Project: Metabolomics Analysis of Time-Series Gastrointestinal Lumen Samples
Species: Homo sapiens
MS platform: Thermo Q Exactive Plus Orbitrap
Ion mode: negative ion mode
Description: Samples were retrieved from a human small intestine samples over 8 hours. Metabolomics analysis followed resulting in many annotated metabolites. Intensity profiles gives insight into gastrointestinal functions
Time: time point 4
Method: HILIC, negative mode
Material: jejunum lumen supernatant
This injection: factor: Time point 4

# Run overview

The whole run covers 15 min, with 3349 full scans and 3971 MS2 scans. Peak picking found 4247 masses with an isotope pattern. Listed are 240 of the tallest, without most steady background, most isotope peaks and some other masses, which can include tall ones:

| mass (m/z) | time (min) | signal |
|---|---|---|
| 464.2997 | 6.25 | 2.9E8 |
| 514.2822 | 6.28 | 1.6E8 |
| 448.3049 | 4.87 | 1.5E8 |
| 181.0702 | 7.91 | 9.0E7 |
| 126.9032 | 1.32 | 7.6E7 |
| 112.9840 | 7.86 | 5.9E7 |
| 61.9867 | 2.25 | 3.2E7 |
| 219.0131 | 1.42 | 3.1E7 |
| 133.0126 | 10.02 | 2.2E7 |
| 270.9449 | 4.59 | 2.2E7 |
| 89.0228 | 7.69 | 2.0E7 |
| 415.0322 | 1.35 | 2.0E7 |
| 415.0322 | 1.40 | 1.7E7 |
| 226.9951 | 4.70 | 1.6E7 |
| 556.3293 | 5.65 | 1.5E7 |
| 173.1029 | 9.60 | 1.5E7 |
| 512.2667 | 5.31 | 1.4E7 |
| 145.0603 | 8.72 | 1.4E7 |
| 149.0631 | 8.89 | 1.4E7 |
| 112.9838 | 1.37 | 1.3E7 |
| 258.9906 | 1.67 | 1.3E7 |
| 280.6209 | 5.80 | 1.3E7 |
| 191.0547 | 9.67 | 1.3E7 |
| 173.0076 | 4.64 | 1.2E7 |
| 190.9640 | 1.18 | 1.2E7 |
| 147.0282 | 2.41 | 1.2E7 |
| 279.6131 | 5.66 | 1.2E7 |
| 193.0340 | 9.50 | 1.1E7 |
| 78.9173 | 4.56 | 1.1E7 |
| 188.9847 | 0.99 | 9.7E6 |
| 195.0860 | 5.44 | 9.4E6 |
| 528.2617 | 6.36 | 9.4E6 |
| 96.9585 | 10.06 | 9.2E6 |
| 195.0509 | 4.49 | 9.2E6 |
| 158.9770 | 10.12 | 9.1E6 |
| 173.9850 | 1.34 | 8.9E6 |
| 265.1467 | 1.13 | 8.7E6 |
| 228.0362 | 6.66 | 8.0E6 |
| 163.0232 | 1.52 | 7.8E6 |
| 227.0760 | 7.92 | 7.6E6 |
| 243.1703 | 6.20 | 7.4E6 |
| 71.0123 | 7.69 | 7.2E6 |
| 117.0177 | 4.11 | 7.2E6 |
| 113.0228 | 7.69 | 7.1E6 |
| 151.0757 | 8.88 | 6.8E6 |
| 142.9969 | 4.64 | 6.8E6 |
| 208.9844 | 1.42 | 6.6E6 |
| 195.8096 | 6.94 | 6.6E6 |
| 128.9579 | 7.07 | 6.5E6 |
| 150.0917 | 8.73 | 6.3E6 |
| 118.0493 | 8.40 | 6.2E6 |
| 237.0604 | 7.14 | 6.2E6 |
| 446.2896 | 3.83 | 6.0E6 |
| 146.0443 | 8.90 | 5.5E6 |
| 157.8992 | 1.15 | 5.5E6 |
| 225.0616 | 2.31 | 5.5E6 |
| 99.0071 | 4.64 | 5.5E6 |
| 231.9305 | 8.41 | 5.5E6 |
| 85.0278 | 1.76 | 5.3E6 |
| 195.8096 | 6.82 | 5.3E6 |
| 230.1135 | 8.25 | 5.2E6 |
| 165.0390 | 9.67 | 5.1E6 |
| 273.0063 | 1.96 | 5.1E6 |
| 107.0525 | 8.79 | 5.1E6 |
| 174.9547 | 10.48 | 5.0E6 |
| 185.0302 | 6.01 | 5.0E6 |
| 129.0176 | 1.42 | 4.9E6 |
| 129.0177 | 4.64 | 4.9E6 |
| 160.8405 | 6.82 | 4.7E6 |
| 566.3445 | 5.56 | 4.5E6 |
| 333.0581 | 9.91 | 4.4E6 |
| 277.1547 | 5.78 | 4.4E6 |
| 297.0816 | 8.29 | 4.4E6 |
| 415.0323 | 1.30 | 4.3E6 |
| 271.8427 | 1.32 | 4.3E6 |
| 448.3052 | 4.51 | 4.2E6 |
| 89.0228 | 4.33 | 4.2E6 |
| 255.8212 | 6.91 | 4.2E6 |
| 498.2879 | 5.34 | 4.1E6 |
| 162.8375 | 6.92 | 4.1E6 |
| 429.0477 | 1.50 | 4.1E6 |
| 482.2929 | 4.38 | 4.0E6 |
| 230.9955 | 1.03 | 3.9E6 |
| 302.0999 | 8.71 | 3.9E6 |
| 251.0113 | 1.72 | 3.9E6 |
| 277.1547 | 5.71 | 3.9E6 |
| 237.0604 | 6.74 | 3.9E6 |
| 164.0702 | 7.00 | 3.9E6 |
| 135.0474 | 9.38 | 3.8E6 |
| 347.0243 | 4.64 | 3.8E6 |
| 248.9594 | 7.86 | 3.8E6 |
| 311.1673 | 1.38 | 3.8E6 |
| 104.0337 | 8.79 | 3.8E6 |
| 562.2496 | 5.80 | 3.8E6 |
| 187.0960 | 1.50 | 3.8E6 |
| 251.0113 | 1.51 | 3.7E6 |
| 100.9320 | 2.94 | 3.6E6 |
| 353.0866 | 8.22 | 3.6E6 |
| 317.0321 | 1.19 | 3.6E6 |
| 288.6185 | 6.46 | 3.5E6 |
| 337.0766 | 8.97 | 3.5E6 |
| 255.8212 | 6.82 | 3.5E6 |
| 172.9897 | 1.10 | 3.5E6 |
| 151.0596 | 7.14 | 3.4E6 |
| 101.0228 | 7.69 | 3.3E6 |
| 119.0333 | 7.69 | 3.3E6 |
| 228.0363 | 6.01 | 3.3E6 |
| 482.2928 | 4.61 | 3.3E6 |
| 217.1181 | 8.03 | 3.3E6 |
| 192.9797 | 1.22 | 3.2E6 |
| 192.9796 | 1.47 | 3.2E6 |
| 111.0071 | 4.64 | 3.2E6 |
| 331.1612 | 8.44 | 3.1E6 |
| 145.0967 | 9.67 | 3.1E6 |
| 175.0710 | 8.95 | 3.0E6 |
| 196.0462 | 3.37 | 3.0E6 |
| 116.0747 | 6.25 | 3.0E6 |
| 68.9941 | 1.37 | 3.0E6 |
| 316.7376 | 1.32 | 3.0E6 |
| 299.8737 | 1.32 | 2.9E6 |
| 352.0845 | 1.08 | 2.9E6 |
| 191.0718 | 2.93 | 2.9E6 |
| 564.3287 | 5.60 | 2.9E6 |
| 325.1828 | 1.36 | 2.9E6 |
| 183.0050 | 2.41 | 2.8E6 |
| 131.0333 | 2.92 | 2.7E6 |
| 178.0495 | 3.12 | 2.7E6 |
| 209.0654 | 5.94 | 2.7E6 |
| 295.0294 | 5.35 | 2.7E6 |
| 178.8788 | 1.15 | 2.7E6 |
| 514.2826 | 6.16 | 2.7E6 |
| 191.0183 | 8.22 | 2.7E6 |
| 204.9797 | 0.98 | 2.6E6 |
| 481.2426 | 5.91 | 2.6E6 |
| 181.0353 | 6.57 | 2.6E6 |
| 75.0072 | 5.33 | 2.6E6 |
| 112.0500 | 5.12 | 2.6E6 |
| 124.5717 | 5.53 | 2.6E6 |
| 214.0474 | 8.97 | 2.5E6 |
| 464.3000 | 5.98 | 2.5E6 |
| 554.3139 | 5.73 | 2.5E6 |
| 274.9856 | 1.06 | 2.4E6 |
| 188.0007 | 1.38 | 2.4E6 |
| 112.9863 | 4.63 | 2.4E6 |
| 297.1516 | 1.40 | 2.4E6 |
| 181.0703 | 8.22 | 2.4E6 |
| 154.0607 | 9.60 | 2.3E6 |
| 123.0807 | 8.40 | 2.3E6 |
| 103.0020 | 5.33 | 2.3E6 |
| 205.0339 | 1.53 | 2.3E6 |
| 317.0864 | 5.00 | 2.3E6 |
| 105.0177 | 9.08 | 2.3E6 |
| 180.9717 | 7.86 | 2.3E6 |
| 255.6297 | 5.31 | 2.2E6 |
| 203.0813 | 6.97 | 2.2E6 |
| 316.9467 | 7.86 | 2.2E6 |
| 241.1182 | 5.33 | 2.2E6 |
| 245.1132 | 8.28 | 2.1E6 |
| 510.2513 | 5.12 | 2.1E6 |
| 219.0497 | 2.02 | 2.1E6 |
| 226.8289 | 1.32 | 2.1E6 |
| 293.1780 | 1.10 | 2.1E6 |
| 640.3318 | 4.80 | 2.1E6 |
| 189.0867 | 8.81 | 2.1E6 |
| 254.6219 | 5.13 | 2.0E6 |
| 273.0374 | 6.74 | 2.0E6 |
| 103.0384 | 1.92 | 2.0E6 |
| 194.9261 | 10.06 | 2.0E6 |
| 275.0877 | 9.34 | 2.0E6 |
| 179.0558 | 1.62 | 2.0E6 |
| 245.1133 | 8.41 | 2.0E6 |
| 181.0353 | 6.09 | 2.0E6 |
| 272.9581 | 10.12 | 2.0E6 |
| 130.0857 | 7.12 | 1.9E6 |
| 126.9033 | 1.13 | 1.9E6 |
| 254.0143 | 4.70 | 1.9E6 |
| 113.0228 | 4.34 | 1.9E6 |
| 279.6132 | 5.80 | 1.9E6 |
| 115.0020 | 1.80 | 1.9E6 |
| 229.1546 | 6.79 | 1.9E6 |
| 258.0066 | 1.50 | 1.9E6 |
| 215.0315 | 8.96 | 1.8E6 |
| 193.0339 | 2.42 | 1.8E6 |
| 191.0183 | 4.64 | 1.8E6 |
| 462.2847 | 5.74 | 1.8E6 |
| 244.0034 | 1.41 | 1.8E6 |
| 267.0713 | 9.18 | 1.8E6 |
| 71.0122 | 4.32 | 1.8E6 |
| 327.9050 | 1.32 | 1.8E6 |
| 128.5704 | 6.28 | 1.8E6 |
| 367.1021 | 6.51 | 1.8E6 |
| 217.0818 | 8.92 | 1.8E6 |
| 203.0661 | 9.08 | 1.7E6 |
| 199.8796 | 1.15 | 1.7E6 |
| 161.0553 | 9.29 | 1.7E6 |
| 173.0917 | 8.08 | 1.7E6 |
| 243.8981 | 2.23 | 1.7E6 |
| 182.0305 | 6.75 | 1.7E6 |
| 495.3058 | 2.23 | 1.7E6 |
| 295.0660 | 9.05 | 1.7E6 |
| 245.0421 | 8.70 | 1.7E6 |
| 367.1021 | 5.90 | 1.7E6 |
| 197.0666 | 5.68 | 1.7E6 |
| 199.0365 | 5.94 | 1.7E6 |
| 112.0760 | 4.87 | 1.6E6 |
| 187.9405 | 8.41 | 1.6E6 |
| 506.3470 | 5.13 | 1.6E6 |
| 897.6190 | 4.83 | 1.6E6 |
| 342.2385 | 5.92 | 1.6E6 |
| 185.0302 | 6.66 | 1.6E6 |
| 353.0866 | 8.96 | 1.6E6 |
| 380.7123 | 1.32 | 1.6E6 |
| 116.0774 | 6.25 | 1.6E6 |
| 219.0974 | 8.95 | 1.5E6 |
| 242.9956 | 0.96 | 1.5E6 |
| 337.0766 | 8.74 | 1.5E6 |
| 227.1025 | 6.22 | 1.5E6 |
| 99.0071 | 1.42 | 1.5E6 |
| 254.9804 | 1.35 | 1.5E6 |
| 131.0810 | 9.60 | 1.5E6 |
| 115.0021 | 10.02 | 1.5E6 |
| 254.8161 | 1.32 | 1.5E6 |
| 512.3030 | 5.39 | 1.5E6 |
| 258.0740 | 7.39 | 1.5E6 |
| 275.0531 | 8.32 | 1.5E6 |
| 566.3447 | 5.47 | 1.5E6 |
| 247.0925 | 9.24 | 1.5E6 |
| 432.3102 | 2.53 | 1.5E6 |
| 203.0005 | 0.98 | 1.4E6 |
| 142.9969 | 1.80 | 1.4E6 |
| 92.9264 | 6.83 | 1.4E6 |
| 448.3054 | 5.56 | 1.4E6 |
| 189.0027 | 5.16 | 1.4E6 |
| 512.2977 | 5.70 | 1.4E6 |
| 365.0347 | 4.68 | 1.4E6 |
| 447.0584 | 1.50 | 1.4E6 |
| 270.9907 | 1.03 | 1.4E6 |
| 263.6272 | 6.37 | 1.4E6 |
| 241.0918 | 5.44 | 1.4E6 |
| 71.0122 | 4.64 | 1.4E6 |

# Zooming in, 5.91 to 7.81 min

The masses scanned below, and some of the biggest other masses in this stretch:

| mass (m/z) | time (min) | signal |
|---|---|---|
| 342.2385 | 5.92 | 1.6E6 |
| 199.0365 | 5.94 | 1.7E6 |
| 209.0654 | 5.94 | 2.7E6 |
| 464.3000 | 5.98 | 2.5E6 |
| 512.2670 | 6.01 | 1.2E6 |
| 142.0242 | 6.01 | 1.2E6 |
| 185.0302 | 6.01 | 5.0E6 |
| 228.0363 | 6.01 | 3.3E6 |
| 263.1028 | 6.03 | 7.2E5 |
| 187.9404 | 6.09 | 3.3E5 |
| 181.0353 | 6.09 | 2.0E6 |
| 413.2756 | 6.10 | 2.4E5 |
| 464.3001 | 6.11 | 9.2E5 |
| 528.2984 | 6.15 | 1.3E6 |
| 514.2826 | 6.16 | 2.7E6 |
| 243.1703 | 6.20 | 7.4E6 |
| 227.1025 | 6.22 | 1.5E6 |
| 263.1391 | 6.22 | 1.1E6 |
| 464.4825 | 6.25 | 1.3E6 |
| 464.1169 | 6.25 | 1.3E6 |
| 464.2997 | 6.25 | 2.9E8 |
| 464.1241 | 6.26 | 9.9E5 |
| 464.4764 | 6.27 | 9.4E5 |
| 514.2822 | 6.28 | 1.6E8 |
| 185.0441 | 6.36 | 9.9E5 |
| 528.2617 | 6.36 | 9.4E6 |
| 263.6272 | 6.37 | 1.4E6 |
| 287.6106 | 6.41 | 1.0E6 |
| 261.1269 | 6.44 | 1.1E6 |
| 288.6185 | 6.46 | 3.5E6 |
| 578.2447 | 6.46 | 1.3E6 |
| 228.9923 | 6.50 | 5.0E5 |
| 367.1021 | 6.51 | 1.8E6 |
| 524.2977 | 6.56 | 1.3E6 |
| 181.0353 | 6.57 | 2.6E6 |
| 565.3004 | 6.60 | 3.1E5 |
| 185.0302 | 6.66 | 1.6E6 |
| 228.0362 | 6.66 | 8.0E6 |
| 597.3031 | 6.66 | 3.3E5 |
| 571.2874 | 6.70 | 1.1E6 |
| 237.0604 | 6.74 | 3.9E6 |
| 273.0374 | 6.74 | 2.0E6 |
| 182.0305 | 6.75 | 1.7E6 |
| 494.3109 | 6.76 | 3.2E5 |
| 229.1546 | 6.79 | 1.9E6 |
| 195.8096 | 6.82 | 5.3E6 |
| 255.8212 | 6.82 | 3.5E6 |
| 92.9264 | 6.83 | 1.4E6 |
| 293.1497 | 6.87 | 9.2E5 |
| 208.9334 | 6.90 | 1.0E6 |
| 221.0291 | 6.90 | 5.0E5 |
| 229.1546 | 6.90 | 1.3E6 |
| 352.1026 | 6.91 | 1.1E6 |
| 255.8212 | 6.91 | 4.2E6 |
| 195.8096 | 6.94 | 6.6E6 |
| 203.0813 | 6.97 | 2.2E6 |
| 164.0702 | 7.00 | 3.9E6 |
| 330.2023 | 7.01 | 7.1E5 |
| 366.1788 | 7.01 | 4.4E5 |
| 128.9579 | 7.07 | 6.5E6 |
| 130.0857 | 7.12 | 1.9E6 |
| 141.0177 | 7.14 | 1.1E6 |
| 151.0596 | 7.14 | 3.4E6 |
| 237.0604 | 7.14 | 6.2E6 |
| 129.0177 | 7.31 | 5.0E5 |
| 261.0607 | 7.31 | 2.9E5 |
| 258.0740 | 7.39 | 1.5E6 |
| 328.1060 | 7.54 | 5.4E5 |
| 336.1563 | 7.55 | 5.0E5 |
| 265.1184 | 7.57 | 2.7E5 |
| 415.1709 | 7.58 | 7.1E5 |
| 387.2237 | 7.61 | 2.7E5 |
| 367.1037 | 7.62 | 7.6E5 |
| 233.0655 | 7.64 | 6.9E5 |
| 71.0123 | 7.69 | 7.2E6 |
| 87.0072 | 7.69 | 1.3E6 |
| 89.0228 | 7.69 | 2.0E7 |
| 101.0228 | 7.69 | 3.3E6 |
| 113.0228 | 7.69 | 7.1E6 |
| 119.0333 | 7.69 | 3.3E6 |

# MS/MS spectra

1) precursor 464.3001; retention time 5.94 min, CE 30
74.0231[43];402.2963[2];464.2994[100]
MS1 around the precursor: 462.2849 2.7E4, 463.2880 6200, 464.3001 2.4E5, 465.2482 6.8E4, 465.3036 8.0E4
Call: [M-H]- of C26H43NO6; a weak lead is glycocholic acid, CC(CCC(=O)NCC(=O)O)C1CCC2C3C(O)CC4CC(O)CCC4(C)C3CC(O)C12C or something close to it. Class: Steroids and steroid derivatives.
Peak formulas, by exact mass: 74.0231 = C2H4NO2- | 402.2963 = C25H40NO3- (loss of CH2O3) | 464.2994 = precursor
Candidates for C26H43NO6 [M-H]-, with the chance of each: glycocholic acid, CC(CCC(=O)NCC(=O)O)C1CCC2C3C(O)CC4CC(O)CCC4(C)C3CC(O)C12C: 0.34 | CC(CCC(=O)NCC(=O)O)C1CCC2C3C(O)CC4CC(O)CCC4(C)C3CC(C)C12O: 0.11 | CC(CCC(=O)NCC(=O)O)C1CCC2C3CC(O)C4C(O)CCCC4(C)C3CC(O)C12C: 0.07 | CC12CCC3C(CCC4CCC(O)C(O)C43C)C1CCC2C(CO)CCC(=O)NCC(=O)O: 0.06 | glycohyocholic acid, CC(CCC(=O)NCC(=O)O)C1CCC2C3C(O)C(O)C4CC(O)CCC4(C)C3CCC12C: 0.05 | none of these: 0.37

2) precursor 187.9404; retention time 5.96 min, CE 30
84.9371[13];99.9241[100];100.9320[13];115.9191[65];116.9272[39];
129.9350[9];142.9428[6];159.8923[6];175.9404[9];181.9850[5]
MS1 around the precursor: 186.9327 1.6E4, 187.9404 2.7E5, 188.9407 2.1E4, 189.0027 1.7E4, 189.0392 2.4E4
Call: Reads as inorganic or metal-containing ion.

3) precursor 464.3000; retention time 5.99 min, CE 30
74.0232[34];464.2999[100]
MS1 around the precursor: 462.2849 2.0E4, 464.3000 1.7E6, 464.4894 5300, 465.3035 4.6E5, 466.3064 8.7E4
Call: Likely formula C26H43NO6 ([M-H]-, ion C26H42NO6-).
Peak formulas, by exact mass: 74.0232 = C2H4NO2- | 464.2999 = precursor
Candidates for C26H43NO6 [M-H]-, with the chance of each: glycohyocholic acid, CC(CCC(=O)NCC(=O)O)C1CCC2C3C(O)C(O)C4CC(O)CCC4(C)C3CCC12C: 0.10 | glycocholic acid, CC(CCC(=O)NCC(=O)O)C1CCC2C3C(O)CC4CC(O)CCC4(C)C3CC(O)C12C: 0.07 | CC(CCC(=O)NCC(=O)O)C1CCC2C3(O)CCC4CC(O)CCC4(C)C3CC(O)C12C: 0.05 | CC(CCC(=O)NCC(=O)O)C1CCC2C3CC(O)C4CC(O)CCC4(C)C3CC(O)C12C: 0.03 | none of these: 0.75

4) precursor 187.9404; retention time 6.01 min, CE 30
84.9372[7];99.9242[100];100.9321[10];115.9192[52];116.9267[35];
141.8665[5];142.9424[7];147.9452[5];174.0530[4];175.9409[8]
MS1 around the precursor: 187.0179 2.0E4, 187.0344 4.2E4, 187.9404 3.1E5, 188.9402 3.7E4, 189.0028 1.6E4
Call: Reads as inorganic or metal-containing ion.

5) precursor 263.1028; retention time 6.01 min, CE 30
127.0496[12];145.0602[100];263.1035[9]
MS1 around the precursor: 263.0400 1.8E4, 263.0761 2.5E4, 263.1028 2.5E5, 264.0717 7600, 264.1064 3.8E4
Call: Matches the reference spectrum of Phenylacetylglutamine. Formula C13H16N2O4, ion [M-H]-, structure NC(=O)CCC(NC(=O)Cc1ccccc1)C(=O)O. Belongs to Organic acids and derivatives > Carboxylic acids and derivatives.
Peak formulas, by exact mass: 127.0496 = C5H7N2O2- | 145.0602 = C5H9N2O3- | 263.1035 = precursor

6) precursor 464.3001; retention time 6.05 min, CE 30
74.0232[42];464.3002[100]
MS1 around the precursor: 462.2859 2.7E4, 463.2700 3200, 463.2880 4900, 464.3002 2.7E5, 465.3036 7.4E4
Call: Likely formula C26H43NO6 ([M-H]-, ion C26H42NO6-). Class: Steroids and steroid derivatives.
Peak formulas, by exact mass: 74.0232 = C2H4NO2- | 464.3002 = precursor
Candidates for C26H43NO6 [M-H]-, with the chance of each: CC(CCC(=O)NCC(=O)O)C1CCC2C3CC(O)C4C(O)CCCC4(C)C3CC(O)C12C: 0.17 | CC(CCC(=O)NCC(=O)O)C1CCC2C3C(O)CC4CC(O)CCC4(C)C3CC(C)C12O: 0.08 | CC(CCC(=O)NCC(=O)O)C1CCC2C3CC(O)C4CC(O)CCC4(C)C3CC(O)C12C: 0.07 | glycohyocholic acid, CC(CCC(=O)NCC(=O)O)C1CCC2C3C(O)C(O)C4CC(O)CCC4(C)C3CCC12C: 0.06 | CC12CCC3C(CCC4CCC(O)C(O)C43C)C1CCC2C(CO)CCC(=O)NCC(=O)O: 0.05 | none of these: 0.57

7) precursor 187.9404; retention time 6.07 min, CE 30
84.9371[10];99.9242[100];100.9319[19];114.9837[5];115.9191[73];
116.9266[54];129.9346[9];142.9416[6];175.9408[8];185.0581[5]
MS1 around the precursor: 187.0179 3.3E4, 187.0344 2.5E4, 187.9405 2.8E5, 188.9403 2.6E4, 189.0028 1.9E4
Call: Reads as inorganic or metal-containing ion.

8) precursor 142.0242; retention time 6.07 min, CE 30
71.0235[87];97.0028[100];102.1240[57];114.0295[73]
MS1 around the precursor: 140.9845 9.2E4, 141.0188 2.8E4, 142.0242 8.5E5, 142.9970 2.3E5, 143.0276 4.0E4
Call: Ion formula probably C4H4N3O3-. A better scan would help confirm this.
Peak formulas, by exact mass: 71.0235 = C2H3N2O- (loss of C2HNO2) | 97.0028 = C3HN2O2- (loss of CH3NO) | 114.0295 = C3H4N3O2- (loss of CO)

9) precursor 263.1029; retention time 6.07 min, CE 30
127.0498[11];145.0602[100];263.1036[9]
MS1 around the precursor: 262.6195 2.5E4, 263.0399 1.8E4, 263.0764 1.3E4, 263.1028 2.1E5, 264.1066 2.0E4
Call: Likely Phenylacetylglutamine, NC(=O)CCC(NC(=O)Cc1ccccc1)C(=O)O (C13H16N2O4, [M-H]-). Class: Carboxylic acids and derivatives.
Peak formulas, by exact mass: 127.0498 = C5H7N2O2- | 145.0602 = C5H9N2O3- | 263.1036 = precursor
Candidates for C13H16N2O4 [M-H]-, with the chance of each: Phenylacetylglutamine, NC(=O)CCC(NC(=O)Cc1ccccc1)C(=O)O: 0.81 | none of these: 0.19

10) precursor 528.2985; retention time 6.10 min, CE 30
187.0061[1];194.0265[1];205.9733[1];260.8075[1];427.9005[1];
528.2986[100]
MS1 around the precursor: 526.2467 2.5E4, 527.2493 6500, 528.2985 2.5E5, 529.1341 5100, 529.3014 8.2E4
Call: Ion formula probably C27H46NO7S-.
Peak formulas, by exact mass: 187.0061 = C7H7O4S- | 194.0265 = C9H8NO2S- | 205.9733 = C5H4NO6S- | 528.2986 = precursor
Candidates for C26H45NO5S [M+HCOO]-, with the chance of each: Taurolithocholic acid, CC(CCC(=O)NCCS(=O)(=O)O)C1CCC2C3CCC4CC(O)CCC4(C)C3CCC12C: 0.41 | none of these: 0.59

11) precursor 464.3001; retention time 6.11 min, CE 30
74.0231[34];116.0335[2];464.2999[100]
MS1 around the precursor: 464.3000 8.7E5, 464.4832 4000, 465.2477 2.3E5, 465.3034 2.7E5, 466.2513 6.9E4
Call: Likely formula C26H43NO6 ([M-H]-, ion C26H42NO6-).
Peak formulas, by exact mass: 74.0231 = C2H4NO2- | 116.0335 = C4H6NO3- | 464.2999 = precursor
Candidates for C26H43NO6 [M-H]-, with the chance of each: glycohyocholic acid, CC(CCC(=O)NCC(=O)O)C1CCC2C3C(O)C(O)C4CC(O)CCC4(C)C3CCC12C: 0.12 | glycocholic acid, CC(CCC(=O)NCC(=O)O)C1CCC2C3C(O)CC4CC(O)CCC4(C)C3CC(O)C12C: 0.06 | CC(CCC(=O)NCC(=O)O)C1CCC2C3CC(O)C4CC(O)CCC4(C)C3CC(O)C12C: 0.06 | CC(CCC(=O)NCC(=O)O)C1CCC2C3(O)CCC4CC(O)CCC4(C)C3CC(O)C12C: 0.05 | none of these: 0.71

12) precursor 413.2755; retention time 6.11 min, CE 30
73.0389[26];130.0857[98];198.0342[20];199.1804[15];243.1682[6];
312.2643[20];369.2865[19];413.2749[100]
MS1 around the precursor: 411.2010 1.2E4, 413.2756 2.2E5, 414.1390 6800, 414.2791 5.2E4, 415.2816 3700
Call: Likely formula C20H38N4O5 ([M-H]-, ion C20H37N4O5-).
Peak formulas, by exact mass: 73.0389 = C2H5N2O- | 130.0857 = C6H12NO2- | 199.1804 = C11H23N2O- | 243.1682 = C12H23N2O3- | 312.2643 = C17H34N3O2- | 369.2865 = C19H37N4O3- (loss of CO2) | 413.2749 = precursor

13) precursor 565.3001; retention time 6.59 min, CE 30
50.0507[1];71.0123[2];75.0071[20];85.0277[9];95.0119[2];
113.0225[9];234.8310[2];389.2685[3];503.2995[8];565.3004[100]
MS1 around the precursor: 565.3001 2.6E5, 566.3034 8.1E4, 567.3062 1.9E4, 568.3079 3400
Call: Likely formula C30H46O10 ([M-H]-, ion C30H45O10-). Class: Steroids and steroid derivatives.
Peak formulas, by exact mass: 71.0123 = C3H3O2- | 75.0071 = C2H3O3- | 85.0277 = C4H5O2- | 95.0119 = C5H3O2- | 113.0225 = C5H5O3- | 389.2685 = C24H37O4- | 503.2995 = C29H43O7- (loss of CH2O3) | 565.3004 = precursor

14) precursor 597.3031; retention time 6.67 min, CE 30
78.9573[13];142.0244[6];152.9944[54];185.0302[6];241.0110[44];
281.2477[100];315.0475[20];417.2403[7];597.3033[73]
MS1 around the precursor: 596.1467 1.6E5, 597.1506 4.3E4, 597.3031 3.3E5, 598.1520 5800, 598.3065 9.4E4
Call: Level 3: LPI 18:1 | C27H51O12P | [M-H]-.
Peak formulas, by exact mass: 78.9573 = O3P- | 152.9944 = C3H6O5P- | 281.2477 = C18H33O2- | 417.2403 = C21H38O6P- | 597.3033 = precursor

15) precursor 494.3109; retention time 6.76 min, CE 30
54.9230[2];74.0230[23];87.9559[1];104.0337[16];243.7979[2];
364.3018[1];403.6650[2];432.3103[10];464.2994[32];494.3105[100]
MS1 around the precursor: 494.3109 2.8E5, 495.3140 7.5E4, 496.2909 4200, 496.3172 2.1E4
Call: The ion is C27H44NO7-. Class: Steroids and steroid derivatives.
Peak formulas, by exact mass: 74.0230 = C2H4NO2- | 104.0337 = C3H6NO3- | 432.3103 = C26H42NO4- (loss of CH2O3) | 464.2994 = C26H42NO6- (loss of CH2O) | 494.3105 = precursor

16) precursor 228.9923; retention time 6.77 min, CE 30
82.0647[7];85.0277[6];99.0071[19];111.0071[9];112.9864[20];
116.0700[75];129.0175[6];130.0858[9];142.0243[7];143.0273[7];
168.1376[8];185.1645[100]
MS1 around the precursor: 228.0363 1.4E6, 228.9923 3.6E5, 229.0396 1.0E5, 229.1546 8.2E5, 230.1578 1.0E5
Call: Ion formula probably C6H8ClO7-. The selected precursor is its M+2 isotope peak. The spectrum may be mixed.

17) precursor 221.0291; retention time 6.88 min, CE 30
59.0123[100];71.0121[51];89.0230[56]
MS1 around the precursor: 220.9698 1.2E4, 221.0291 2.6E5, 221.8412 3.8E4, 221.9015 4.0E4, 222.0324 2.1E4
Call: Likely formula C7H10O8 ([M-H]-, ion C7H9O8-).
Peak formulas, by exact mass: 59.0123 = C2H3O2- | 71.0121 = C3H3O2- | 89.0230 = C3H5O3-

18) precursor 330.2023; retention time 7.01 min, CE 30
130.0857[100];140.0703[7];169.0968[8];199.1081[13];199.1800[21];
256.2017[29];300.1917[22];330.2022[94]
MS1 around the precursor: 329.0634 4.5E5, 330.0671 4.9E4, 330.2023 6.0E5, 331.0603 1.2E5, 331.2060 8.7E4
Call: The ion is C15H28N3O5-. Class: Carboxylic acids and derivatives.
Peak formulas, by exact mass: 130.0857 = C6H12NO2- | 140.0703 = C7H10NO2- | 169.0968 = C8H13N2O2- | 199.1081 = C9H15N2O3- | 199.1800 = C11H23N2O- | 300.1917 = C14H26N3O4- (loss of CH2O) | 330.2022 = precursor

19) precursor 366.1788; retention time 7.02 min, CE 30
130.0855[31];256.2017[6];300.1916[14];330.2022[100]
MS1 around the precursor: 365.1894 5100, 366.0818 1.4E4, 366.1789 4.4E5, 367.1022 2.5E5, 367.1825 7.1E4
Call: Likely formula C15H29N3O5 ([M+Cl]-, ion C15H29ClN3O5-).
Peak formulas, by exact mass: 130.0855 = C6H12NO2- | 256.2017 = C13H26N3O2- | 300.1916 = C14H26N3O4- (loss of CH3ClO) | 330.2022 = C15H28N3O5- (loss of HCl)
Candidates for C15H29N3O5 [M+Cl]-, with the chance of each: Ser-Ile-Leu, CCC(C)C(NC(=O)C(N)CO)C(=O)NC(CC(C)C)C(=O)O: 0.08 | Ser-Leu-Leu, CC(C)CC(NC(=O)C(CC(C)C)NC(=O)C(N)CO)C(=O)O: 0.05 | none of these: 0.87

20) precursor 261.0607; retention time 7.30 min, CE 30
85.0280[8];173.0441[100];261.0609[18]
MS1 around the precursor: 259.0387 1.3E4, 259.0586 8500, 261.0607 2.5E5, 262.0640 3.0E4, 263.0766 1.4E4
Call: Ion formula probably C10H13O8-. This ion alone may not settle the call.
Peak formulas, by exact mass: 85.0280 = C4H5O2- | 173.0441 = C7H9O5- (loss of C3H4O3) | 261.0609 = precursor

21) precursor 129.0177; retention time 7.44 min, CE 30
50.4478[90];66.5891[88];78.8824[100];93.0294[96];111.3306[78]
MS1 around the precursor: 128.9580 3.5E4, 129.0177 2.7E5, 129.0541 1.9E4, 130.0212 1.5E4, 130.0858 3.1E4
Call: The ion is C5H5O4-. A better scan would help confirm this. Some main peaks are unassigned, so the spectrum may be mixed.

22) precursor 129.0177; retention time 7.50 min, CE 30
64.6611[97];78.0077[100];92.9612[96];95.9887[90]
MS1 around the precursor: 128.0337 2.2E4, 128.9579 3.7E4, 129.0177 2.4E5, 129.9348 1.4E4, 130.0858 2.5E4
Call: The ion is C5H5O4-. A better scan would help confirm this. Some main peaks are unassigned, so the spectrum may be mixed.

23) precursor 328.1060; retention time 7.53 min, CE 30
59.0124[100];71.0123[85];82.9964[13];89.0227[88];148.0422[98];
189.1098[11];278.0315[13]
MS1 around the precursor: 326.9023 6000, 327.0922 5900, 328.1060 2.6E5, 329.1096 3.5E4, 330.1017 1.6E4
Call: Ranked ion formulas (unconfirmed): C11H22NO8S- 0.44; C11H24NO6P2- 0.17. Mass differences fit C6H12O6 to 148.0422. Low-mass fragments fit 89.0227 C3H5O3-, 71.0123 C3H3O2-, 59.0124 C2H3O2-. Often a marker: 89.0227 (lactate); isomers are possible.

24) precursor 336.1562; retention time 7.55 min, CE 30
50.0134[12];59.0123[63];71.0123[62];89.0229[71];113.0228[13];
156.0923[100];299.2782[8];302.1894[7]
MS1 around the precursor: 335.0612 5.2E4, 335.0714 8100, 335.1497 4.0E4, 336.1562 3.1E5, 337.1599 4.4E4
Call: Ranked ion formulas (unconfirmed): C14H27NO6P- 0.71; C21H22NO3- 0.15. The first would be C14H28NO6P as [M-H]-. If C14H27NO6P-: fragment formulas: 113.0228 C5H5O3-, 89.0229 C3H5O3-, 71.0123 C3H3O2-, 59.0123 C2H3O2-. Mass differences fit C6H12O6 to 156.0923.

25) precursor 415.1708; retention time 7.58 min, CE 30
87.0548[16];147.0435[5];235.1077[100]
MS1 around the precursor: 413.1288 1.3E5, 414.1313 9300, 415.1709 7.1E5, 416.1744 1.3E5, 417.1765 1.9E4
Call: Ranked ion formulas (unconfirmed): C18H27N2O9- 0.40; C19H31N2O4S2- 0.08. Mass differences fit C6H12O6 to 235.1077. Low-mass fragments fit 87.0548 C3H7N2O-.

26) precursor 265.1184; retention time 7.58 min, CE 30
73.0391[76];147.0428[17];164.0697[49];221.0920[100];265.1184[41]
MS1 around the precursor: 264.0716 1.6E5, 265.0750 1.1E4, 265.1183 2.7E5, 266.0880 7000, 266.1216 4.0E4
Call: [M-H]- of C13H18N2O4: H-Thr-Phe-OH, CC(O)C(N)C(=O)NC(Cc1ccccc1)C(=O)O, or an isomer much like it. Class: Carboxylic acids and derivatives.
Peak formulas, by exact mass: 73.0391 = C2H5N2O- | 147.0428 = C9H7O2- | 164.0697 = C9H10NO2- | 221.0920 = C11H13N2O3- (loss of C2H4O) | 265.1184 = precursor

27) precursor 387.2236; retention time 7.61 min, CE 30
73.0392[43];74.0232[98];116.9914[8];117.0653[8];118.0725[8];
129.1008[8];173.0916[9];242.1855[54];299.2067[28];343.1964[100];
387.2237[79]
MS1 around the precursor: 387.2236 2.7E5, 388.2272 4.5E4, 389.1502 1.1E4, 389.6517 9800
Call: Ranked ion formulas (unconfirmed): C17H31N4O6- 0.38. Low-mass fragments fit 74.0232 C2H4NO2-, 73.0392 C2H5N2O-. Often a marker: 74.0232 (glycinate); isomers are possible.

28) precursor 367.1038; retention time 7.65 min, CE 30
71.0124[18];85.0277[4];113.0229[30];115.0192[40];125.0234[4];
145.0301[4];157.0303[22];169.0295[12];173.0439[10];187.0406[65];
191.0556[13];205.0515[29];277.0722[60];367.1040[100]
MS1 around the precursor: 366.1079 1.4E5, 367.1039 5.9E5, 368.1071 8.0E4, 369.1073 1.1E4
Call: Mass differences fit C6H10O5 to 205.0515, C6H12O6 to 187.0406. Low-mass fragments fit 71.0124 C3H3O2-.

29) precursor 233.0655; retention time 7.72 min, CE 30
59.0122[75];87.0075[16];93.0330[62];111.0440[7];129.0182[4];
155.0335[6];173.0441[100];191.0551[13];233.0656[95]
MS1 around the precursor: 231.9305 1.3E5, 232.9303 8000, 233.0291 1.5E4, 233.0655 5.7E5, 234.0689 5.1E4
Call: The ion is C9H13O7-. Class: Organooxygen compounds.
Peak formulas, by exact mass: 59.0122 = C2H3O2- | 87.0075 = C3H3O3- | 93.0330 = C6H5O- | 111.0440 = C6H7O2- | 129.0182 = C5H5O4- | 155.0335 = C7H7O4- (loss of C2H6O3) | 173.0441 = C7H9O5- (loss of C2H4O2) | 191.0551 = C7H11O6- (loss of C2H2O) | 233.0656 = precursor

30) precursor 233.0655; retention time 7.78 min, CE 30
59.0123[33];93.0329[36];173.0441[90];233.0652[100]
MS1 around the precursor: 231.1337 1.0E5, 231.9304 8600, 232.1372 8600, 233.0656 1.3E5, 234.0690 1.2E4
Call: The ion is C9H13O7-.
Peak formulas, by exact mass: 59.0123 = C2H3O2- | 93.0329 = C6H5O- | 173.0441 = C7H9O5- (loss of C2H4O2) | 233.0652 = precursor

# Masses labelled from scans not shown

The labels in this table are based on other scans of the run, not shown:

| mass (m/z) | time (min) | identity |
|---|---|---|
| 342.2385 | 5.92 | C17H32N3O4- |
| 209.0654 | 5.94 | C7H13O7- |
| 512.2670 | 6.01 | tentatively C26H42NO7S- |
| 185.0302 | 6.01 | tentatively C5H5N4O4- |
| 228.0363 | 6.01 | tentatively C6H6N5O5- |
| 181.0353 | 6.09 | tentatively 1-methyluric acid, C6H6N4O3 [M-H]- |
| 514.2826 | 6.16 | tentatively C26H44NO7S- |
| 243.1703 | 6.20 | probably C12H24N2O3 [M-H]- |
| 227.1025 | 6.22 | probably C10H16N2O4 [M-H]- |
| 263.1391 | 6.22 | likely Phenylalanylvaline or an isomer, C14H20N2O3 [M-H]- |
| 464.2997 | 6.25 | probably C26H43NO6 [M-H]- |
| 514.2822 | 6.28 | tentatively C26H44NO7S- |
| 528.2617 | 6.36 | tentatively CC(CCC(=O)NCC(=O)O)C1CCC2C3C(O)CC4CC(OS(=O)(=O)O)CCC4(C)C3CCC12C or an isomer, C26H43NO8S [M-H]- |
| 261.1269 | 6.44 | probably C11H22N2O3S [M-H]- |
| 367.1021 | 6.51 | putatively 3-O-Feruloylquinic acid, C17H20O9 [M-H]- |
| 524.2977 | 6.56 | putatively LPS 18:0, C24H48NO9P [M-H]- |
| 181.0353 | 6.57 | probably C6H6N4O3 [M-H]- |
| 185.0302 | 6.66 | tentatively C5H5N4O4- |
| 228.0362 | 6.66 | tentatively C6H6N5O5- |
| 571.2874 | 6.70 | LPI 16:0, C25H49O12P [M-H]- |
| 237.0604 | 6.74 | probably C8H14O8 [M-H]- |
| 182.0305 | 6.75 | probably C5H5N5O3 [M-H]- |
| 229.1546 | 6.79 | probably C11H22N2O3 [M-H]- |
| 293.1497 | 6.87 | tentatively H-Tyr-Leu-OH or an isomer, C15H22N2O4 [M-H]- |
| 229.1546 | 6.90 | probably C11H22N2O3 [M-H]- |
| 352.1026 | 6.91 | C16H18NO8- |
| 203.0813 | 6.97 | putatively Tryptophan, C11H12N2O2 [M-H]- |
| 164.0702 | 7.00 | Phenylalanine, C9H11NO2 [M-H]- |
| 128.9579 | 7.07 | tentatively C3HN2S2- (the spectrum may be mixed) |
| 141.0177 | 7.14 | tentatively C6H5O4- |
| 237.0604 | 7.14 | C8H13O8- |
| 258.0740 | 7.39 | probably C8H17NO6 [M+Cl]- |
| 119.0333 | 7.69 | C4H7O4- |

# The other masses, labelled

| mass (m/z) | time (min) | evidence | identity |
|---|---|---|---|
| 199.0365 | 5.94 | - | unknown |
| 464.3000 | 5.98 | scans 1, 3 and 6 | tentatively glycocholic acid or an isomer, C26H43NO6 [M-H]- |
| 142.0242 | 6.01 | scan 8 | tentatively C4H4N3O3- |
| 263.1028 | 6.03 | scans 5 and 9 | putatively Phenylacetylglutamine, C13H16N2O4 [M-H]- |
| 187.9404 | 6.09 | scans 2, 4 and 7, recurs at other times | probably an inorganic or metal-containing ion (perhaps background, or a peak's tail) |
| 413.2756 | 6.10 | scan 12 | probably C20H38N4O5 [M-H]- |
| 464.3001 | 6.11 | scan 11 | probably C26H43NO6 [M-H]- |
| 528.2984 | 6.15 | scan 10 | tentatively C27H46NO7S- |
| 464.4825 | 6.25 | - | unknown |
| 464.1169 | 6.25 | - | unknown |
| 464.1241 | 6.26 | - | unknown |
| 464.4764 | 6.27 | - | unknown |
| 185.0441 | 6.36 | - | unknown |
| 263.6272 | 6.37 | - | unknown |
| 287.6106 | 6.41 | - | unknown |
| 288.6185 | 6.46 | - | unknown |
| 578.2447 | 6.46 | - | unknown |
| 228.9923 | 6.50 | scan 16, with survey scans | probably an isotope peak of 226.9953 |
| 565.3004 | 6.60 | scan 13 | probably C30H46O10 [M-H]- |
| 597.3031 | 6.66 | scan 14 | LPI 18:1, C27H51O12P [M-H]- |
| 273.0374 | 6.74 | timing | probably [M+Cl]- of the molecule that gives 237.0604 (C8H14O8) |
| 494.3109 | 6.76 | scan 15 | C27H44NO7- |
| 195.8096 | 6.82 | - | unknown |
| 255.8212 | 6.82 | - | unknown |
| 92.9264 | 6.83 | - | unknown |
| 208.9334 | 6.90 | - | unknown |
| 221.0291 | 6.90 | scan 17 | probably C7H10O8 [M-H]- |
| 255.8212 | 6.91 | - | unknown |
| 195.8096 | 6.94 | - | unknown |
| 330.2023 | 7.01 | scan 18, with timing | probably [M-H]- of the molecule that gives 366.1788 (C15H29N3O5) |
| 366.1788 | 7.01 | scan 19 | probably C15H29N3O5 [M+Cl]- |
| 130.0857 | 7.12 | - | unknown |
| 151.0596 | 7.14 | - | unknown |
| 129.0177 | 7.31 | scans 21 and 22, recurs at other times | probably C5H5O4- (the spectrum may be mixed) (perhaps background, or a peak's tail) |
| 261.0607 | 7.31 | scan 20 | tentatively C10H13O8- |
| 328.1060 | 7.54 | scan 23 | unknown |
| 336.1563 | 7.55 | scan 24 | unknown |
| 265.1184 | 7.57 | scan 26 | H-Thr-Phe-OH or an isomer, C13H18N2O4 [M-H]- |
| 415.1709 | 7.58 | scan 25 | unknown |
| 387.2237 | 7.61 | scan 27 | unknown |
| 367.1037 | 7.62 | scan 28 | unknown |
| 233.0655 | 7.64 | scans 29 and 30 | C9H13O7- |
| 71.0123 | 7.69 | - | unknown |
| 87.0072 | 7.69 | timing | probably an in-source fragment of the molecule that gives 233.0655 (C9H13O7-) |
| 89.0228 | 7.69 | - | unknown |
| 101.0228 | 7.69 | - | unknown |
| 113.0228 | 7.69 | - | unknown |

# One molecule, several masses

- At 6.74 min, 2 masses probably come from one molecule, C8H14O8: 237.0604 [M-H]- and 273.0374 [M+Cl]-.
- At 7.01 min, 2 masses probably come from one molecule, C15H29N3O5: 366.1788 [M+Cl]- and 330.2023 [M-H]-.